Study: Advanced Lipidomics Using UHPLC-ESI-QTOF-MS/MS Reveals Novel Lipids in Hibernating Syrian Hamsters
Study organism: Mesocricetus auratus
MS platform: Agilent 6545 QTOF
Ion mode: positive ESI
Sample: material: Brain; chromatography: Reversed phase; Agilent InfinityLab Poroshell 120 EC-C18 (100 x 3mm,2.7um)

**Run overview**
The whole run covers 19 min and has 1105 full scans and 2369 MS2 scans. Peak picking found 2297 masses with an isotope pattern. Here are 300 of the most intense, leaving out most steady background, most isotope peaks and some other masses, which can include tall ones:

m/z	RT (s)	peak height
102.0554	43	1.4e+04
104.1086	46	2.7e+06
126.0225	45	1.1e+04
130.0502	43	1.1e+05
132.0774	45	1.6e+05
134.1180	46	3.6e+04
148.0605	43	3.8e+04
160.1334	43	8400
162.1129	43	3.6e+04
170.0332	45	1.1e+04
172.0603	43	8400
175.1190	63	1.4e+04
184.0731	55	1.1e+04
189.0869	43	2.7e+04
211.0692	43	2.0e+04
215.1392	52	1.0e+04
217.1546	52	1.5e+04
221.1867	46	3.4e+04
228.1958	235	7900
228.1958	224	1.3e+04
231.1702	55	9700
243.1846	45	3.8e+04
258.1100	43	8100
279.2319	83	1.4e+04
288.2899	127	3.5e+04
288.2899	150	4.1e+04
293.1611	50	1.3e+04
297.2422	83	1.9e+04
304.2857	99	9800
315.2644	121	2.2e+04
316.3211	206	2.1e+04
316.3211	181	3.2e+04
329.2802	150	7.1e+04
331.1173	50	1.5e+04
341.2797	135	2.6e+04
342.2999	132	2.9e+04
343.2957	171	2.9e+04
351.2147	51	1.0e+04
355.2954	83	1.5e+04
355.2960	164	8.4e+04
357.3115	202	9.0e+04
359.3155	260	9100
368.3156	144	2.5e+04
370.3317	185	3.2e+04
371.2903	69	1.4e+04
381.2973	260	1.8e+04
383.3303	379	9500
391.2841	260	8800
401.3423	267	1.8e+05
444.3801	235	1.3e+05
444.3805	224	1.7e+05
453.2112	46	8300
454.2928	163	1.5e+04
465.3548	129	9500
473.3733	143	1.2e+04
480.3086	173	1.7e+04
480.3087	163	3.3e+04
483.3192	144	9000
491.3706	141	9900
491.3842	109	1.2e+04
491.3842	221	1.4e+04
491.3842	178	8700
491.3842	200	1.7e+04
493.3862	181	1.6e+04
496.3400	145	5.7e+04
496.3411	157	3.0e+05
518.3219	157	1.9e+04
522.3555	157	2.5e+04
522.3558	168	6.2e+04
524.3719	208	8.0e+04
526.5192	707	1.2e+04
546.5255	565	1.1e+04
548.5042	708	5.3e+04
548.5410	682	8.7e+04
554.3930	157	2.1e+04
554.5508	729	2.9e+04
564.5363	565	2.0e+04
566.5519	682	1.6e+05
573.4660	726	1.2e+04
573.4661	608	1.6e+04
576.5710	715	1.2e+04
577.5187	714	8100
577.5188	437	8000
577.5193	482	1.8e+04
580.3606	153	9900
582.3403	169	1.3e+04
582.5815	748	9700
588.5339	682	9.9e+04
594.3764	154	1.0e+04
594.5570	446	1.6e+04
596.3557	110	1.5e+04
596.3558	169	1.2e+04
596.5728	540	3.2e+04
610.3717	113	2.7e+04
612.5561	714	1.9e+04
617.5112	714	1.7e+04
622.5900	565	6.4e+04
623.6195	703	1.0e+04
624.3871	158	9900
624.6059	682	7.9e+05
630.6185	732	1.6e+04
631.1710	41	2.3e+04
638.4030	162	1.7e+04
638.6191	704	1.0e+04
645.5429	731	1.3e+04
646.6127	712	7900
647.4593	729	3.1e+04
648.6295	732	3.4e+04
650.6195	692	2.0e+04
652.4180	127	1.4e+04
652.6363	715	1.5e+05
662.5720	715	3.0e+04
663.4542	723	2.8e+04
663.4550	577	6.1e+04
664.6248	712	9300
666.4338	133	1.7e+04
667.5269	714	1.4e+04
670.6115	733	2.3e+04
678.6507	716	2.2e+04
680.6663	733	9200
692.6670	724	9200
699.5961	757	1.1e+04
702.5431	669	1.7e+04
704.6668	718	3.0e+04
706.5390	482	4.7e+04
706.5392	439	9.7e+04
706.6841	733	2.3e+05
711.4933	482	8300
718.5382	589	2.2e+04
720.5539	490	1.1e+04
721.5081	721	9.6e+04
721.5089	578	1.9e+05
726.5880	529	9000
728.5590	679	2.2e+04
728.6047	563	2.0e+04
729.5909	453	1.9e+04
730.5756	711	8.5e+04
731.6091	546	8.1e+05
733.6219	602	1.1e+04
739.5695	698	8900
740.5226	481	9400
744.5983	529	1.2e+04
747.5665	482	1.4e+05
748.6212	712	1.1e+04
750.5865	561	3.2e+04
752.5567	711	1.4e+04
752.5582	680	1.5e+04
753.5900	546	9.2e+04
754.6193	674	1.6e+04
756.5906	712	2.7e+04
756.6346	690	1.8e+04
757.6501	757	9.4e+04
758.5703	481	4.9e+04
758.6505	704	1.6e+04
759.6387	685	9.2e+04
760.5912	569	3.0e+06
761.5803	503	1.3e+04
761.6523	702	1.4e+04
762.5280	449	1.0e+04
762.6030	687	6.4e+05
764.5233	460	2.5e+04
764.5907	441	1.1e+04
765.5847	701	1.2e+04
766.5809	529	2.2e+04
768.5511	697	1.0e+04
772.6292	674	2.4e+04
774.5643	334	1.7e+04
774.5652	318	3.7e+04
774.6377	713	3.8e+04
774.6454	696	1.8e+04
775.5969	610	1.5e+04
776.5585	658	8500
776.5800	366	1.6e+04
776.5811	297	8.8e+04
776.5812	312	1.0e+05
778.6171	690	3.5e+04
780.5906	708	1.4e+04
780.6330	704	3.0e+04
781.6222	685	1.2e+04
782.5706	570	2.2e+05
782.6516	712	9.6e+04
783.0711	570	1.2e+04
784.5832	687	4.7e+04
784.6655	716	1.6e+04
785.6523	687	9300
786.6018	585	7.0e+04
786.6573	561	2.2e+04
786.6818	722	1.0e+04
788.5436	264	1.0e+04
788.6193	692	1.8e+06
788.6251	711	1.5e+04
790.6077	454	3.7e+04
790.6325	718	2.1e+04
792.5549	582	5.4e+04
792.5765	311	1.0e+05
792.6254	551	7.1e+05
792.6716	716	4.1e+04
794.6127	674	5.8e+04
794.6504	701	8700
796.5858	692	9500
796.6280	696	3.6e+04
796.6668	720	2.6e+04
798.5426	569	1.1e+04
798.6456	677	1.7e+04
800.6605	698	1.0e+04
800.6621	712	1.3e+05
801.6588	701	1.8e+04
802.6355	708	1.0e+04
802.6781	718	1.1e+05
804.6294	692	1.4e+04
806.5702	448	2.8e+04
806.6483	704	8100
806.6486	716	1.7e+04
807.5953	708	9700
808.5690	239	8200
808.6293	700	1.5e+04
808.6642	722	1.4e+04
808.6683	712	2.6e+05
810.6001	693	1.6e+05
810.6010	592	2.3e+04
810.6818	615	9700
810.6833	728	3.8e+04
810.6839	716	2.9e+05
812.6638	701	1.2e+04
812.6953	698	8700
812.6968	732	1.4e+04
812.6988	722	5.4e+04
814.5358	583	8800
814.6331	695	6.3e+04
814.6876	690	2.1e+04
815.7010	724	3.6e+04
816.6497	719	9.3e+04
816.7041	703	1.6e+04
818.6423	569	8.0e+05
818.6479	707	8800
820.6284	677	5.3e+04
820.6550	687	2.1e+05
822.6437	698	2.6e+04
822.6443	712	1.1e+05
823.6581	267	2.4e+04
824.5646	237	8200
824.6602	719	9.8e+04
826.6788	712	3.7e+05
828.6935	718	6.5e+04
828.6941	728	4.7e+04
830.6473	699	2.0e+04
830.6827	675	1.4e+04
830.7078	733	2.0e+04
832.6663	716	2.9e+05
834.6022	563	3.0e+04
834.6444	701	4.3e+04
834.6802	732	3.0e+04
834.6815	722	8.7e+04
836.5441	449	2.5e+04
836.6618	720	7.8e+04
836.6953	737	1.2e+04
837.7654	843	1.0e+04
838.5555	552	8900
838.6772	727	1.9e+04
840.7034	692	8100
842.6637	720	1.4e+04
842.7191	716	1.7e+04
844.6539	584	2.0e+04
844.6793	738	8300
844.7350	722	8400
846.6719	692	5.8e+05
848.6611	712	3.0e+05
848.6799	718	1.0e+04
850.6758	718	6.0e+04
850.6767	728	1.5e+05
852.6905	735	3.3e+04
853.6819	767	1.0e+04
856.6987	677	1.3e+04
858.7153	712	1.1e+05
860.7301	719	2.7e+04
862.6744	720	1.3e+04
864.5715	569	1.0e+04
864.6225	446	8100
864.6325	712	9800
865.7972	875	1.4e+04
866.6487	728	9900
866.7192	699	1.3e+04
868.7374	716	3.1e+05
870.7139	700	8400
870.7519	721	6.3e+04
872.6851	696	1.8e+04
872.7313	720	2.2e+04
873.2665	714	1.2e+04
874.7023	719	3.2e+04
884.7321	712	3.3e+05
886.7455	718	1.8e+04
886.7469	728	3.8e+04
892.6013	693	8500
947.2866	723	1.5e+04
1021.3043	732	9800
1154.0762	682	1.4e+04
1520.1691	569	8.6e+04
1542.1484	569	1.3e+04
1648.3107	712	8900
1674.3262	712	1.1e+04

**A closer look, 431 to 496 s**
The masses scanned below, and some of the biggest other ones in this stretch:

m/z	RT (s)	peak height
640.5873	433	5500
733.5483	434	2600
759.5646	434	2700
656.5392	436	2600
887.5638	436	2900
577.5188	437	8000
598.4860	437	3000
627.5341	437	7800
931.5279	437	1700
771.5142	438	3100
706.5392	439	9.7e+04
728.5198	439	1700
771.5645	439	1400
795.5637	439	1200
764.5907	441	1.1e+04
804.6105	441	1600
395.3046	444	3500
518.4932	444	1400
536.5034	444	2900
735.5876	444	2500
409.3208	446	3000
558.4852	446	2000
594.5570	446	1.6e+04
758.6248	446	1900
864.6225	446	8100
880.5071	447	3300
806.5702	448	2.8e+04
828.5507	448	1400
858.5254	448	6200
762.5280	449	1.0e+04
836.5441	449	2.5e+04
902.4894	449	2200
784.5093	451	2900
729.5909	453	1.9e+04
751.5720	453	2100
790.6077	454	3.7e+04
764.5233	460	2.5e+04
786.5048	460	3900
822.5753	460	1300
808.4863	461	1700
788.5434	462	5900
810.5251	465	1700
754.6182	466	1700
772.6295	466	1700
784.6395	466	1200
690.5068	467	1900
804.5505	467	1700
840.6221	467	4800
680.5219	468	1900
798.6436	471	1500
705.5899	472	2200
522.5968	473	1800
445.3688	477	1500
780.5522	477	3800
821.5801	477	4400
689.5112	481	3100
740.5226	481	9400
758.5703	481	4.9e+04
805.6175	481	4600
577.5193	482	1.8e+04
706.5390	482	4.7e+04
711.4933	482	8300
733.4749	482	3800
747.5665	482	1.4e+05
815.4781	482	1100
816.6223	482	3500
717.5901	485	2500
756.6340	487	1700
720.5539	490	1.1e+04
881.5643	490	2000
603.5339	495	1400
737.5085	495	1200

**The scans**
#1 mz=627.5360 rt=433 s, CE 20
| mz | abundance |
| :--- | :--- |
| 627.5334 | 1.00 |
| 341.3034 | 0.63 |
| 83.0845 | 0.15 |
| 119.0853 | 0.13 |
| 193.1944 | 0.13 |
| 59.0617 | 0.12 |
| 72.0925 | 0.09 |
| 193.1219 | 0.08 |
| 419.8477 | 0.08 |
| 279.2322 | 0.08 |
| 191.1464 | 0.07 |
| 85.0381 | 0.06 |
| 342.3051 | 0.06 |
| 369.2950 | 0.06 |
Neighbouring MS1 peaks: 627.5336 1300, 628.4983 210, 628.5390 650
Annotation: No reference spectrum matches. Formula candidates: C41H71O4+, score 0.55. If right, neutral C41H70O4, [M+H]+. Assuming C41H71O4+: fragment formulas: 341.3034 C21H41O3+, 279.2322 C18H31O2+, 193.1944 C14H25+, 193.1219 C12H17O2+, 119.0853 C9H11+, 83.0845 C6H11+.

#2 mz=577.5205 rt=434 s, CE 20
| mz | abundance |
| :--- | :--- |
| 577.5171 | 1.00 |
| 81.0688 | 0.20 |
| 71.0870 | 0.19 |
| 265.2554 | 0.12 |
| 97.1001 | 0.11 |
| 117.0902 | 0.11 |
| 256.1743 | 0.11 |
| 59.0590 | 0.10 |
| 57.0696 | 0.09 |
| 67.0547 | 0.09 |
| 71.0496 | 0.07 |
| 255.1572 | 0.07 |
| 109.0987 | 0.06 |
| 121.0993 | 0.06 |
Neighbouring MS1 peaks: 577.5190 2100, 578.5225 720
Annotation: The ion is C37H69O4+.

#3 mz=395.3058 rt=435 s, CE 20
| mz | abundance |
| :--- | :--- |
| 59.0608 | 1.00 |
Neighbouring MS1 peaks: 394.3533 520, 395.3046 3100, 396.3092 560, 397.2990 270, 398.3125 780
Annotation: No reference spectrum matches. Formula candidates: C26H39N2O+, score 0.08. Small ions: 59.0608 C2H7N2+.

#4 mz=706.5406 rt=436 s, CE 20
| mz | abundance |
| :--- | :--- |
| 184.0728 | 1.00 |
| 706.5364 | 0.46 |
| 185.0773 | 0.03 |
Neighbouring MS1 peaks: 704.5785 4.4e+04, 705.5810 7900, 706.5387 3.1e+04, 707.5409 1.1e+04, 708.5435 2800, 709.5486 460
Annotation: Ion C38H77NO8P+, likely [M+H]+ of C38H76NO8P; structure open. Class: Glycerophospholipids.
Fragment ions: 706.5364 precursor; 184.0728 C5H15NO4P+

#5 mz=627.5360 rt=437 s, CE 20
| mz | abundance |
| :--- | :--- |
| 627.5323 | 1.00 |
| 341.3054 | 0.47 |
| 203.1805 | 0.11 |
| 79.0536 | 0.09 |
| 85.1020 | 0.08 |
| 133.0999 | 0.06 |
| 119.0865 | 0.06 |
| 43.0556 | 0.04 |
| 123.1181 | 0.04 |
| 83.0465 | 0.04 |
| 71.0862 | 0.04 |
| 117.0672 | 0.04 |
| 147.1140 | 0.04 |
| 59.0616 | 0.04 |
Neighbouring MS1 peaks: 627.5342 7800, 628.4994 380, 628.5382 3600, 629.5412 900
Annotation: Tentative composition C41H71O4+.
Fragment ions: 627.5323 precursor; 341.3054 C21H41O3+; 85.1020 C6H13+; 79.0536 C6H7+; 71.0862 C5H11+

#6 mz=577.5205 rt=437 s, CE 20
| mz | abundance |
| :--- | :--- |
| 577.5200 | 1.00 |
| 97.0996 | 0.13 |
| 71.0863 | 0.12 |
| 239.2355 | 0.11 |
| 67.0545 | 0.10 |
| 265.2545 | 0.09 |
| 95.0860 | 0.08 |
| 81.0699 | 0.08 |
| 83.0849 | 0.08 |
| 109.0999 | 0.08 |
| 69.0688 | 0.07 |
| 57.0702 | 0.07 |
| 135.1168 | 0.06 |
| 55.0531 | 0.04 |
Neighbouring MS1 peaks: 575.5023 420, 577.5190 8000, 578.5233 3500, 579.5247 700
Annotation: The ion is C37H69O4+.

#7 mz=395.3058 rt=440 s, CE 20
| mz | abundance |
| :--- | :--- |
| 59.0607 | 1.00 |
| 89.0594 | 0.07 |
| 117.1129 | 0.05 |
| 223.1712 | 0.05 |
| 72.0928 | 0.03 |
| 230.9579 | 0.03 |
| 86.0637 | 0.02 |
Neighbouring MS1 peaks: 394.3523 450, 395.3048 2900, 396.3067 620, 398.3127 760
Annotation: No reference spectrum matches. Formula candidates: C26H39N2O+, score 0.15. Small ions: 117.1129 C4H13N4+, 89.0594 C4H9O2+, 59.0607 C2H7N2+.

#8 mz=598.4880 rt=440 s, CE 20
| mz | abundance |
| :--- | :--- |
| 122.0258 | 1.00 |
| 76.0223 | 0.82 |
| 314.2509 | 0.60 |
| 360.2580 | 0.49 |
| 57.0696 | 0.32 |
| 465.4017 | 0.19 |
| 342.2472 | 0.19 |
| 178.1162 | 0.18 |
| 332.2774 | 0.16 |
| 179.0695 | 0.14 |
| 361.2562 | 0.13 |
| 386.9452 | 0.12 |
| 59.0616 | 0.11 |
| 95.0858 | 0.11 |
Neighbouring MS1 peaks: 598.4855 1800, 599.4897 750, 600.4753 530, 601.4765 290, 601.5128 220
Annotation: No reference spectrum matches. Formula: undetermined. Small ions: 95.0858 C7H11+, 57.0696 C4H9+.

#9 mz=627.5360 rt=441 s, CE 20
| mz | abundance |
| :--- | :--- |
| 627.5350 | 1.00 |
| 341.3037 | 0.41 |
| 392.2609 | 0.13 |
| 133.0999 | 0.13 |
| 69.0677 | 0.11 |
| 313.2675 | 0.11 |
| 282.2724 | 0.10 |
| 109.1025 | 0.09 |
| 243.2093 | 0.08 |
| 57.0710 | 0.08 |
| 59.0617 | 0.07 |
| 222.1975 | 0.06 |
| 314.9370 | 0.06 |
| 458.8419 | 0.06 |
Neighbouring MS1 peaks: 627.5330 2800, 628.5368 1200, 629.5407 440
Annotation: Tentative composition C41H71O4+. The call may need more than this one scan.

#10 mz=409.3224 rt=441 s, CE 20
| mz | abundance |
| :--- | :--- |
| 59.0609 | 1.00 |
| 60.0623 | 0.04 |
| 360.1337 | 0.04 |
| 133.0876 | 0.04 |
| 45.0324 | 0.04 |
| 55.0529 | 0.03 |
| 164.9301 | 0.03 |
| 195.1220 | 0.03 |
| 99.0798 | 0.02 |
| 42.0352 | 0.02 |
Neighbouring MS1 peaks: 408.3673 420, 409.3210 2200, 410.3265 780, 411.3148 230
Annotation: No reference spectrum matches. Formula candidates: C27H41N2O+, score 0.42. Small ions: 59.0609 C2H7N2+.

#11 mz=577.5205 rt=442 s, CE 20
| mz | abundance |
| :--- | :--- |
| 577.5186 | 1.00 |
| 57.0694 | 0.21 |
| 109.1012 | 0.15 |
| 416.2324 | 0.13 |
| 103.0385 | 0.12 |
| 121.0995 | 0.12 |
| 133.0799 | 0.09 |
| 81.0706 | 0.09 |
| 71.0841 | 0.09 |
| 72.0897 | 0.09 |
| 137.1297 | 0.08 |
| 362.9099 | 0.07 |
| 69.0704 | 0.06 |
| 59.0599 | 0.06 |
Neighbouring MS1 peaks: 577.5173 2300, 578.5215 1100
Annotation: The ion is C37H69O4+.

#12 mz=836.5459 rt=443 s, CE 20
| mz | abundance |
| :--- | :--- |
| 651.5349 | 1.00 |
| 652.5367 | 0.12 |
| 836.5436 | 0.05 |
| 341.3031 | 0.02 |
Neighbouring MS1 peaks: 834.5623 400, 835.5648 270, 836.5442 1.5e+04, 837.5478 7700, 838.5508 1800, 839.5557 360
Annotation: [M+H]+ of PS 40:6, C46H78NO10P (rule-based lipid annotation).
Fragment ions: 836.5436 precursor; 651.5349 C43H71O4+

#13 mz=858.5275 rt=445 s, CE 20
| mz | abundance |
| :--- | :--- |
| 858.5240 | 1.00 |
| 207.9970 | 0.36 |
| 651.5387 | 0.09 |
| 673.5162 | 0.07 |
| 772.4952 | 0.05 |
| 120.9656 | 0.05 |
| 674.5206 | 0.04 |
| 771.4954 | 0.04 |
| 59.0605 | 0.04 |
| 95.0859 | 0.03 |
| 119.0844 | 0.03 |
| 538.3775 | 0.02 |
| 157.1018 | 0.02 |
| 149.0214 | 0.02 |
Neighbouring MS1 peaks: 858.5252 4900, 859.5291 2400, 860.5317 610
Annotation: Appears at about the same time as scan 12, and the two masses fit one molecule, C46H78NO10P, as [M+H]+ there and [M+Na]+ here. Tentatively the lipid PS 40:6 (C46H78NO10P, [M+Na]+).
Fragment ions: 858.5240 precursor; 207.9970 C3H8NNaO6P+; 157.1018 C12H13+; 149.0214 C6H6NaO3+; 119.0844 C9H11+; 95.0859 C7H11+

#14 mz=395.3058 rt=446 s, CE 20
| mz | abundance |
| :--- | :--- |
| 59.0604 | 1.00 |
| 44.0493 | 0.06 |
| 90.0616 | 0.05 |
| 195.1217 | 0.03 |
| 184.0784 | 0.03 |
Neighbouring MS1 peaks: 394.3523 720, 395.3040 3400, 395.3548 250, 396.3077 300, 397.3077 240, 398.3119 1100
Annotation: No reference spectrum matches. Formula: undetermined. Small ions: 59.0604 C2H7N2+, 44.0493 C2H6N+.

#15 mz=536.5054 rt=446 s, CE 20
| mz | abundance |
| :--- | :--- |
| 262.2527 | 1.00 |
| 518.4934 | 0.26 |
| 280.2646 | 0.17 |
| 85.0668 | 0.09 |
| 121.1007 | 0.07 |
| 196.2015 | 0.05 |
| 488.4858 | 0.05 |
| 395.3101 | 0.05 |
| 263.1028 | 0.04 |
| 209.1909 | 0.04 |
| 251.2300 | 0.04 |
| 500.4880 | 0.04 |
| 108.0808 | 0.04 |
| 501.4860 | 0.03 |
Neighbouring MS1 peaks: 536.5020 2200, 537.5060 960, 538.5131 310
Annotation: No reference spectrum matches. Formula candidates: C34H66NO3+, score 0.93. If right, neutral C34H65NO3, [M+H]+. Assuming C34H66NO3+: assigned ions: 518.4934 C34H64NO2+, 262.2527 C18H32N+, 121.1007 C9H13+. Precursor loses H2O to 518.4934.

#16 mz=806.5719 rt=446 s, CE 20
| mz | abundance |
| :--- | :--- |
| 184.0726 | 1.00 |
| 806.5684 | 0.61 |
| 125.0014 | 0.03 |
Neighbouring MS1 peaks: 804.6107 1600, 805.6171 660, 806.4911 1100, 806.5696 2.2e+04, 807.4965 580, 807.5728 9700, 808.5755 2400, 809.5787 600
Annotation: PC 38:6, C46H80NO8P, [M+H]+; phosphatidylcholine by its class-specific fragments.
Fragment ions: 806.5684 precursor; 184.0726 C5H15NO4P+

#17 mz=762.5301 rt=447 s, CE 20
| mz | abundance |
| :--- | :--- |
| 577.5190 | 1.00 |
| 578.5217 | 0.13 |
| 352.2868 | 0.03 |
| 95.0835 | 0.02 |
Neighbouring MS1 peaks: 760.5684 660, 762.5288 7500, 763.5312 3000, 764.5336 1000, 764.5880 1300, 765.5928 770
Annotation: phosphatidylserine; PS 34:1; C40H76NO10P; [M+H]+.
Fragment ions: 577.5190 C37H69O4+

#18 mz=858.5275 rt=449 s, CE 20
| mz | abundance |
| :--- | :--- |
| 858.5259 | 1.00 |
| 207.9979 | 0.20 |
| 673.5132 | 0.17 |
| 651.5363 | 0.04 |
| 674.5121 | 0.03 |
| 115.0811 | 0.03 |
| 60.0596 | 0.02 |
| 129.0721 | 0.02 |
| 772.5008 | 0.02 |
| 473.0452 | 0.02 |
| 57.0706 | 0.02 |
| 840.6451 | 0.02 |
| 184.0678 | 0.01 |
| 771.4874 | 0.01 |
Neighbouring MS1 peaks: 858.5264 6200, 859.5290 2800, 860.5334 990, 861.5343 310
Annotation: Appears at about the same time as scan 12, and the two masses fit one molecule, C46H78NO10P, as [M+H]+ there and [M+Na]+ here. Tentatively the lipid PS 40:6 (C46H78NO10P, [M+Na]+).
Fragment ions: 858.5259 precursor; 651.5363 C43H71O4+; 207.9979 C3H8NNaO6P+; 57.0706 C4H9+

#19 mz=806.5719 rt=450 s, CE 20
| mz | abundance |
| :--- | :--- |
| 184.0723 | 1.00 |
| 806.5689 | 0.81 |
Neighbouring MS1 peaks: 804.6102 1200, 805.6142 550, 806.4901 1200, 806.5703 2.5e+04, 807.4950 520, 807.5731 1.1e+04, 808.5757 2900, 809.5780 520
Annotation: Ion C46H81NO8P+, likely [M+H]+ of C46H80NO8P; structure open. Class: Glycerophospholipids.
Fragment ions: 806.5689 precursor; 184.0723 C5H15NO4P+

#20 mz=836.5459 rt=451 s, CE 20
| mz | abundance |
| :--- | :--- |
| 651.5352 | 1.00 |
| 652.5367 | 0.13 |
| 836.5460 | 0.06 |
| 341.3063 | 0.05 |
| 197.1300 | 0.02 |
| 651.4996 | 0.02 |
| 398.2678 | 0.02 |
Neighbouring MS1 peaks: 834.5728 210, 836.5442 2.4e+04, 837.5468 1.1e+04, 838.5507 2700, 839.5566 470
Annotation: Lipid: PS 40:6 (C46H78NO10P, [M+H]+).
Fragment ions: 836.5460 precursor; 651.5352 C43H71O4+

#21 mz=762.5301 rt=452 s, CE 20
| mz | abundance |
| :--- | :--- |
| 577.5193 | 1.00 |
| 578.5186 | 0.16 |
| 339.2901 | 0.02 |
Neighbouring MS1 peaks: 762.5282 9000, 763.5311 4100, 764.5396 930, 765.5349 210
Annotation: phosphatidylserine; PS 34:1; C40H76NO10P; [M+H]+.
Fragment ions: 577.5193 C37H69O4+

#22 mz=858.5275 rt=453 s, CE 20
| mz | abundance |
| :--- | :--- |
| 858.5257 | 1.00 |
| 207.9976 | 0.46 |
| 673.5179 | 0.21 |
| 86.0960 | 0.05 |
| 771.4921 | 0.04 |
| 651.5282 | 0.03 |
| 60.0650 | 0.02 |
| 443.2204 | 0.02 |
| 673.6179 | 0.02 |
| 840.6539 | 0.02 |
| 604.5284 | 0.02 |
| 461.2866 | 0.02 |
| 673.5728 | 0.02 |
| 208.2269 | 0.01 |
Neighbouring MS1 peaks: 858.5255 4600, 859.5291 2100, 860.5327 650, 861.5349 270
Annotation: Appears at about the same time as scan 12, and the two masses fit one molecule, C46H78NO10P, as [M+H]+ there and [M+Na]+ here. So this ion is probably C46H78NNaO10P+.
Fragment ions: 858.5257 precursor; 771.4921 C43H73NaO8P+; 207.9976 C3H8NNaO6P+; 86.0960 C5H12N+

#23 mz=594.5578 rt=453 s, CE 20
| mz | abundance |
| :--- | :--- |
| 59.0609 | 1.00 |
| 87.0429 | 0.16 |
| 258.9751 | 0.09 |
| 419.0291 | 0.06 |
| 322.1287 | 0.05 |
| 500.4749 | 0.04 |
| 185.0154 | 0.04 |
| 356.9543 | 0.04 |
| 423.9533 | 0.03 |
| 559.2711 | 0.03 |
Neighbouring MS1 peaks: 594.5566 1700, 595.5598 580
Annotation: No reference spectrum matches. Formula candidates: C36H72N3O3+, score 0.18. Small ions: 59.0609 C2H7N2+.

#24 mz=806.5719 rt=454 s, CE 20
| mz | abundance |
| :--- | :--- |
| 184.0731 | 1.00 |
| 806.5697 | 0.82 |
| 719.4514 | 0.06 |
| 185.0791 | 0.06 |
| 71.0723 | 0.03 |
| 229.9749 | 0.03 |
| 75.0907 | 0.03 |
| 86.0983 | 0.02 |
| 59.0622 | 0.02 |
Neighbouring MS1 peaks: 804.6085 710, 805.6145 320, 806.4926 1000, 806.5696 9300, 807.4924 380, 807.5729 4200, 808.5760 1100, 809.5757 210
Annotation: phosphatidylcholine; PC 38:6; C46H80NO8P; [M+H]+. Sum composition; the individual chains are not resolved.
Fragment ions: 806.5697 precursor; 184.0731 C5H15NO4P+

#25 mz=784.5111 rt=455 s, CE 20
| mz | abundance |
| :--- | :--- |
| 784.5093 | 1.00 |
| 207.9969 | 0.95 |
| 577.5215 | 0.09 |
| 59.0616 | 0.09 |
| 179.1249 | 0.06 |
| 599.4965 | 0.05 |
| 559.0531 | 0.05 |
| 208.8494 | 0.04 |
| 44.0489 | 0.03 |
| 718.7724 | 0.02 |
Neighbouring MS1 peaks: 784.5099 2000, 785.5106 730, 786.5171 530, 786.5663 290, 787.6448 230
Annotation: Appears at about the same time as scan 17, and the two masses fit one molecule, C40H76NO10P, as [M+H]+ there and [M+Na]+ here. [M+Na]+ of PS 34:1, C40H76NO10P. Another ion of the same compound would help confirm this.

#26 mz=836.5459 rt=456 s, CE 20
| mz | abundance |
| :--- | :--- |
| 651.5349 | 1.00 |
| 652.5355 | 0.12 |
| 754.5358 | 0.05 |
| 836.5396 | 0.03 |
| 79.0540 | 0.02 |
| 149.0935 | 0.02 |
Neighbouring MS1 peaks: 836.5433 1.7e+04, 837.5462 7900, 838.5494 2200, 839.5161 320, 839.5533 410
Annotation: PS 40:6, C46H78NO10P, [M+H]+; phosphatidylserine by its class-specific fragments.
Fragment ions: 836.5396 precursor; 754.5358 C42H77NO8P+; 651.5349 C43H71O4+

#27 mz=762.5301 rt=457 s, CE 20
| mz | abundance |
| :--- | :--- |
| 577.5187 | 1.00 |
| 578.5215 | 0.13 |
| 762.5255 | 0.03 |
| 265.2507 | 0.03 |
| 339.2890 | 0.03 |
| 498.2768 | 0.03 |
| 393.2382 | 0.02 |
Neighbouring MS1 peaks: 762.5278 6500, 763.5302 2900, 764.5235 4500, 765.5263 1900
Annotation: Fragments are those of a phosphatidylserine. Mass fits PS 34:1, C40H76NO10P, as [M+H]+.
Fragment ions: 762.5255 precursor; 577.5187 C37H69O4+

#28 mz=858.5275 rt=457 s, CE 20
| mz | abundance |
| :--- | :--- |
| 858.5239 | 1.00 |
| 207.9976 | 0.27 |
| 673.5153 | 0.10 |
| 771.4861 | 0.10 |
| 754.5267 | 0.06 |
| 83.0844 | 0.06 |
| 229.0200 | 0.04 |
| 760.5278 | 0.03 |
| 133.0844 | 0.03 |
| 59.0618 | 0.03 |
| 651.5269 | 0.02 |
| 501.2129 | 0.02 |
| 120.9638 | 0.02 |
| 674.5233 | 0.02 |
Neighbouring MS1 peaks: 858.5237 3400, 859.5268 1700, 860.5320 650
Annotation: This mass peaks at the same time as that of scan 12, and together they fit one molecule, C46H78NO10P, as [M+H]+ there and [M+Na]+ here. So this ion is probably C46H78NNaO10P+.
Fragment ions: 858.5239 precursor; 760.5278 C44H75NO7P+; 674.5233 C39H74NNaO4P+; 207.9976 C3H8NNaO6P+

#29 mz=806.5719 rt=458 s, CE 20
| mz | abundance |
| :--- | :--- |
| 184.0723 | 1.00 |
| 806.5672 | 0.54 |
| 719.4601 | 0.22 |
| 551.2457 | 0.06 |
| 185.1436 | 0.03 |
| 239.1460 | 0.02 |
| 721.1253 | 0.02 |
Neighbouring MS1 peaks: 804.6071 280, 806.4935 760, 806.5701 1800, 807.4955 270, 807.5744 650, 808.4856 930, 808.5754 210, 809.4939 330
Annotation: Lipid: PC 38:6 (C46H80NO8P, [M+H]+).
Fragment ions: 806.5672 precursor; 184.0723 C5H15NO4P+

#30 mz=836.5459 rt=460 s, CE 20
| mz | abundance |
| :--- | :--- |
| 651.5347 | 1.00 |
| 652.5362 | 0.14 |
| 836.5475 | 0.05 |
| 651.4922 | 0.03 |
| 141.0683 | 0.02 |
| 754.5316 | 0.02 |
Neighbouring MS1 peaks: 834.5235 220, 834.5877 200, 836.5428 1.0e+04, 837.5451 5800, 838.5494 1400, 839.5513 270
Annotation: phosphatidylserine; PS 40:6; C46H78NO10P; [M+H]+. Sum composition; the individual chains are not resolved.
Fragment ions: 836.5475 precursor; 651.5347 C43H71O4+

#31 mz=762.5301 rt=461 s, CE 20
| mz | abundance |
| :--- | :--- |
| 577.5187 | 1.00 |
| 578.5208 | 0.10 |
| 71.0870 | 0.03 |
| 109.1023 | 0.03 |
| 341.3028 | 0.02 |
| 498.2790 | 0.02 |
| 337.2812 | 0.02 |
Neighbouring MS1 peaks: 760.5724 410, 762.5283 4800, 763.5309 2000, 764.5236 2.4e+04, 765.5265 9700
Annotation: phosphatidylserine; PS 34:1; C40H76NO10P; [M+H]+.
Fragment ions: 577.5187 C37H69O4+

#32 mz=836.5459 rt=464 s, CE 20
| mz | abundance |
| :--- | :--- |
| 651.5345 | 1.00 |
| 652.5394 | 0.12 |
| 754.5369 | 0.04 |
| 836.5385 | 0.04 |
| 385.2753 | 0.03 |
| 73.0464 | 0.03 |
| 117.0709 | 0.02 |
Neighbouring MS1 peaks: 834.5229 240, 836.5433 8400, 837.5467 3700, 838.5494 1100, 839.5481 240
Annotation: [M+H]+ of PS 40:6, C46H78NO10P (rule-based lipid annotation). Only the total of carbons and double bonds is known.
Fragment ions: 836.5385 precursor; 754.5369 C42H77NO8P+; 651.5345 C43H71O4+

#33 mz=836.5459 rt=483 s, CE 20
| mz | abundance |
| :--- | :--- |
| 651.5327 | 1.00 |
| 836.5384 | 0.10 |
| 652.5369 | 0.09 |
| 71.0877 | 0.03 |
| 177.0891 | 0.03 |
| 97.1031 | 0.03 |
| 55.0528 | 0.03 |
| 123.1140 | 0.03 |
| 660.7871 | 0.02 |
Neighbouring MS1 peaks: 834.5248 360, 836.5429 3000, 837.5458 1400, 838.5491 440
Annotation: Fragments are those of a phosphatidylserine. Mass fits PS 40:6, C46H78NO10P, as [M+H]+.

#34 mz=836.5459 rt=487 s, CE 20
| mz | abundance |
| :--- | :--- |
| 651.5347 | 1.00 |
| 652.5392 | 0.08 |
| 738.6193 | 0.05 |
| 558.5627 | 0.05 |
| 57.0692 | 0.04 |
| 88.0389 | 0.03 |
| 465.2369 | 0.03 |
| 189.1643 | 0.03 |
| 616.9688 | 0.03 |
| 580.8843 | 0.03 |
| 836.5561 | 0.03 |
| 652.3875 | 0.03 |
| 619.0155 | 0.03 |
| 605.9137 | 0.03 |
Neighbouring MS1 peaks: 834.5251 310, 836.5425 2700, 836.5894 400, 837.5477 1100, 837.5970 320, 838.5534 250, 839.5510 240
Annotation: Fragments are those of a phosphatidylserine. Mass fits PS 40:6, C46H78NO10P, as [M+H]+.
Fragment ions: 651.5347 C43H71O4+; 57.0692 C4H9+

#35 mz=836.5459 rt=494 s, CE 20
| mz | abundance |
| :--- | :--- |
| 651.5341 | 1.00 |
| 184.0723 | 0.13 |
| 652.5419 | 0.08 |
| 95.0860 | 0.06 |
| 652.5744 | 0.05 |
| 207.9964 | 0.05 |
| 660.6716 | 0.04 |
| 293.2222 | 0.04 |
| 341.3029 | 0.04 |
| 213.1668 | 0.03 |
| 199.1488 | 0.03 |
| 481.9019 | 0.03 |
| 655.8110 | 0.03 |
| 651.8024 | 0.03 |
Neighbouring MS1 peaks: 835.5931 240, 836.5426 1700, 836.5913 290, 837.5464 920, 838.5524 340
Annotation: phosphatidylserine; PS 40:6; C46H78NO10P; [M+H]+.
Fragment ions: 652.5419 C39H75NO4P+; 95.0860 C7H11+

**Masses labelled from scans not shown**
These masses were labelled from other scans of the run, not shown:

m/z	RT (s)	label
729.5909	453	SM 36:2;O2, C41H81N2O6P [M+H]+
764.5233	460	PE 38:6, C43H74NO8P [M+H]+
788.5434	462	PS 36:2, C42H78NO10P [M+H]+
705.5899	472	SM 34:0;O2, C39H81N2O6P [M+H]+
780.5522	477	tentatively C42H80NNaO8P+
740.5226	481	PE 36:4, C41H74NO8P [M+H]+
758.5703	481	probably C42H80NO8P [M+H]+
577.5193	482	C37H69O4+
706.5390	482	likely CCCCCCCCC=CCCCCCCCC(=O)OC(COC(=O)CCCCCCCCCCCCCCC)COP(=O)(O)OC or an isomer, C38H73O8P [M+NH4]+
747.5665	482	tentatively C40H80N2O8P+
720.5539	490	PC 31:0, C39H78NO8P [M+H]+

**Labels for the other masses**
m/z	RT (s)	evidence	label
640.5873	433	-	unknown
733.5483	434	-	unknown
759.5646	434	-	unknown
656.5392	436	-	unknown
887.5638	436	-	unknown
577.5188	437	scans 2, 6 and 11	probably C37H69O4+
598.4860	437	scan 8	unknown
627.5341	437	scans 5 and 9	tentatively C41H71O4+
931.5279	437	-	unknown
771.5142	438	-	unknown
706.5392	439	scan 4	probably C38H76NO8P [M+H]+
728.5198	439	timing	probably [M+Na]+ of the molecule that gives 706.5392 (C38H76NO8P)
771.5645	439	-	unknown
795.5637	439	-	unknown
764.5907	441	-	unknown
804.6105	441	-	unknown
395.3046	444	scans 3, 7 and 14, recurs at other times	unknown (perhaps background, or a peak's tail)
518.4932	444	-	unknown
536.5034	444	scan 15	unknown
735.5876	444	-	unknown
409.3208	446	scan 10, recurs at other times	unknown (perhaps background, or a peak's tail)
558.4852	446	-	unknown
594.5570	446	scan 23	unknown
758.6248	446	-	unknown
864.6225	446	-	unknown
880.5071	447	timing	probably [M+2Na-H]+ of the molecule that gives 836.5441 (PS 40:6)
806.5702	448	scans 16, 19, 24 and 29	PC 38:6, C46H80NO8P [M+H]+
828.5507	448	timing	probably [M+Na]+ of the molecule that gives 806.5702 (PC 38:6)
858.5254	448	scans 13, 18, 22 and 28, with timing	probably [M+Na]+ of the molecule that gives 836.5441 (PS 40:6)
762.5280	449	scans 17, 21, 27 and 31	PS 34:1, C40H76NO10P [M+H]+
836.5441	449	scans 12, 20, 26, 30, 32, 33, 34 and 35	PS 40:6, C46H78NO10P [M+H]+
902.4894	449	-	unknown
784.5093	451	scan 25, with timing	probably [M+Na]+ of the molecule that gives 762.5280 (PS 34:1)
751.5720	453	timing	probably [M+Na]+ of the molecule that gives 729.5909 (SM 36:2;O2)
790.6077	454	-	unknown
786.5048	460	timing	probably [M+Na]+ of the molecule that gives 764.5233 (PE 38:6)
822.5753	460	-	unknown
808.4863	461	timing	probably [M+2Na-H]+ of the molecule that gives 764.5233 (PE 38:6)
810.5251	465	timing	probably [M+Na]+ of the molecule that gives 788.5434 (PS 36:2)
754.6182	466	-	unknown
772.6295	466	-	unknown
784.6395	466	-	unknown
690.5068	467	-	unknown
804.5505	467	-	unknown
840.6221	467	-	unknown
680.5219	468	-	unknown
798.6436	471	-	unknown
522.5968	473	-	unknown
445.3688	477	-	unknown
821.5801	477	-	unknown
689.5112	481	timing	probably [M+H]+ of the molecule that gives 706.5390 (C38H73O8P)
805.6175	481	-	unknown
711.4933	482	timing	probably [M+Na]+ of the molecule that gives 706.5390 (C38H73O8P)
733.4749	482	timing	probably [M+2Na-H]+ of the molecule that gives 706.5390 (C38H73O8P)
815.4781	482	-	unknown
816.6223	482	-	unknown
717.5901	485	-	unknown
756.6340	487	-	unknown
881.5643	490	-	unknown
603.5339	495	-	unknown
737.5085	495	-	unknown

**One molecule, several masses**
- At 439 s, 2 masses probably come from one molecule, C38H76NO8P: 706.5392 [M+H]+ and 728.5198 [M+Na]+.
- At 448 s, 2 masses probably come from one molecule, PC 38:6 (C46H80NO8P): 806.5702 [M+H]+ and 828.5507 [M+Na]+.
- At 449 s, 3 masses probably come from one molecule, PS 40:6 (C46H78NO10P): 836.5441 [M+H]+, 858.5254 [M+Na]+ and 880.5071 [M+2Na-H]+.
- At 449 s, 2 masses probably come from one molecule, PS 34:1 (C40H76NO10P): 762.5280 [M+H]+ and 784.5093 [M+Na]+.
- At 453 s, 2 masses probably come from one molecule, SM 36:2;O2 (C41H81N2O6P): 729.5909 [M+H]+ and 751.5720 [M+Na]+.
- At 460 s, 3 masses probably come from one molecule, PE 38:6 (C43H74NO8P): 764.5233 [M+H]+, 786.5048 [M+Na]+ and 808.4863 [M+2Na-H]+.
- At 462 s, 2 masses probably come from one molecule, PS 36:2 (C42H78NO10P): 788.5434 [M+H]+ and 810.5251 [M+Na]+.
- At 482 s, 4 masses probably come from one molecule, likely CCCCCCCCC=CCCCCCCCC(=O)OC(COC(=O)CCCCCCCCCCCCCCC)COP(=O)(O)OC or an isomer (C38H73O8P): 706.5390 [M+NH4]+, 689.5112 [M+H]+, 711.4933 [M+Na]+ and 733.4749 [M+2Na-H]+.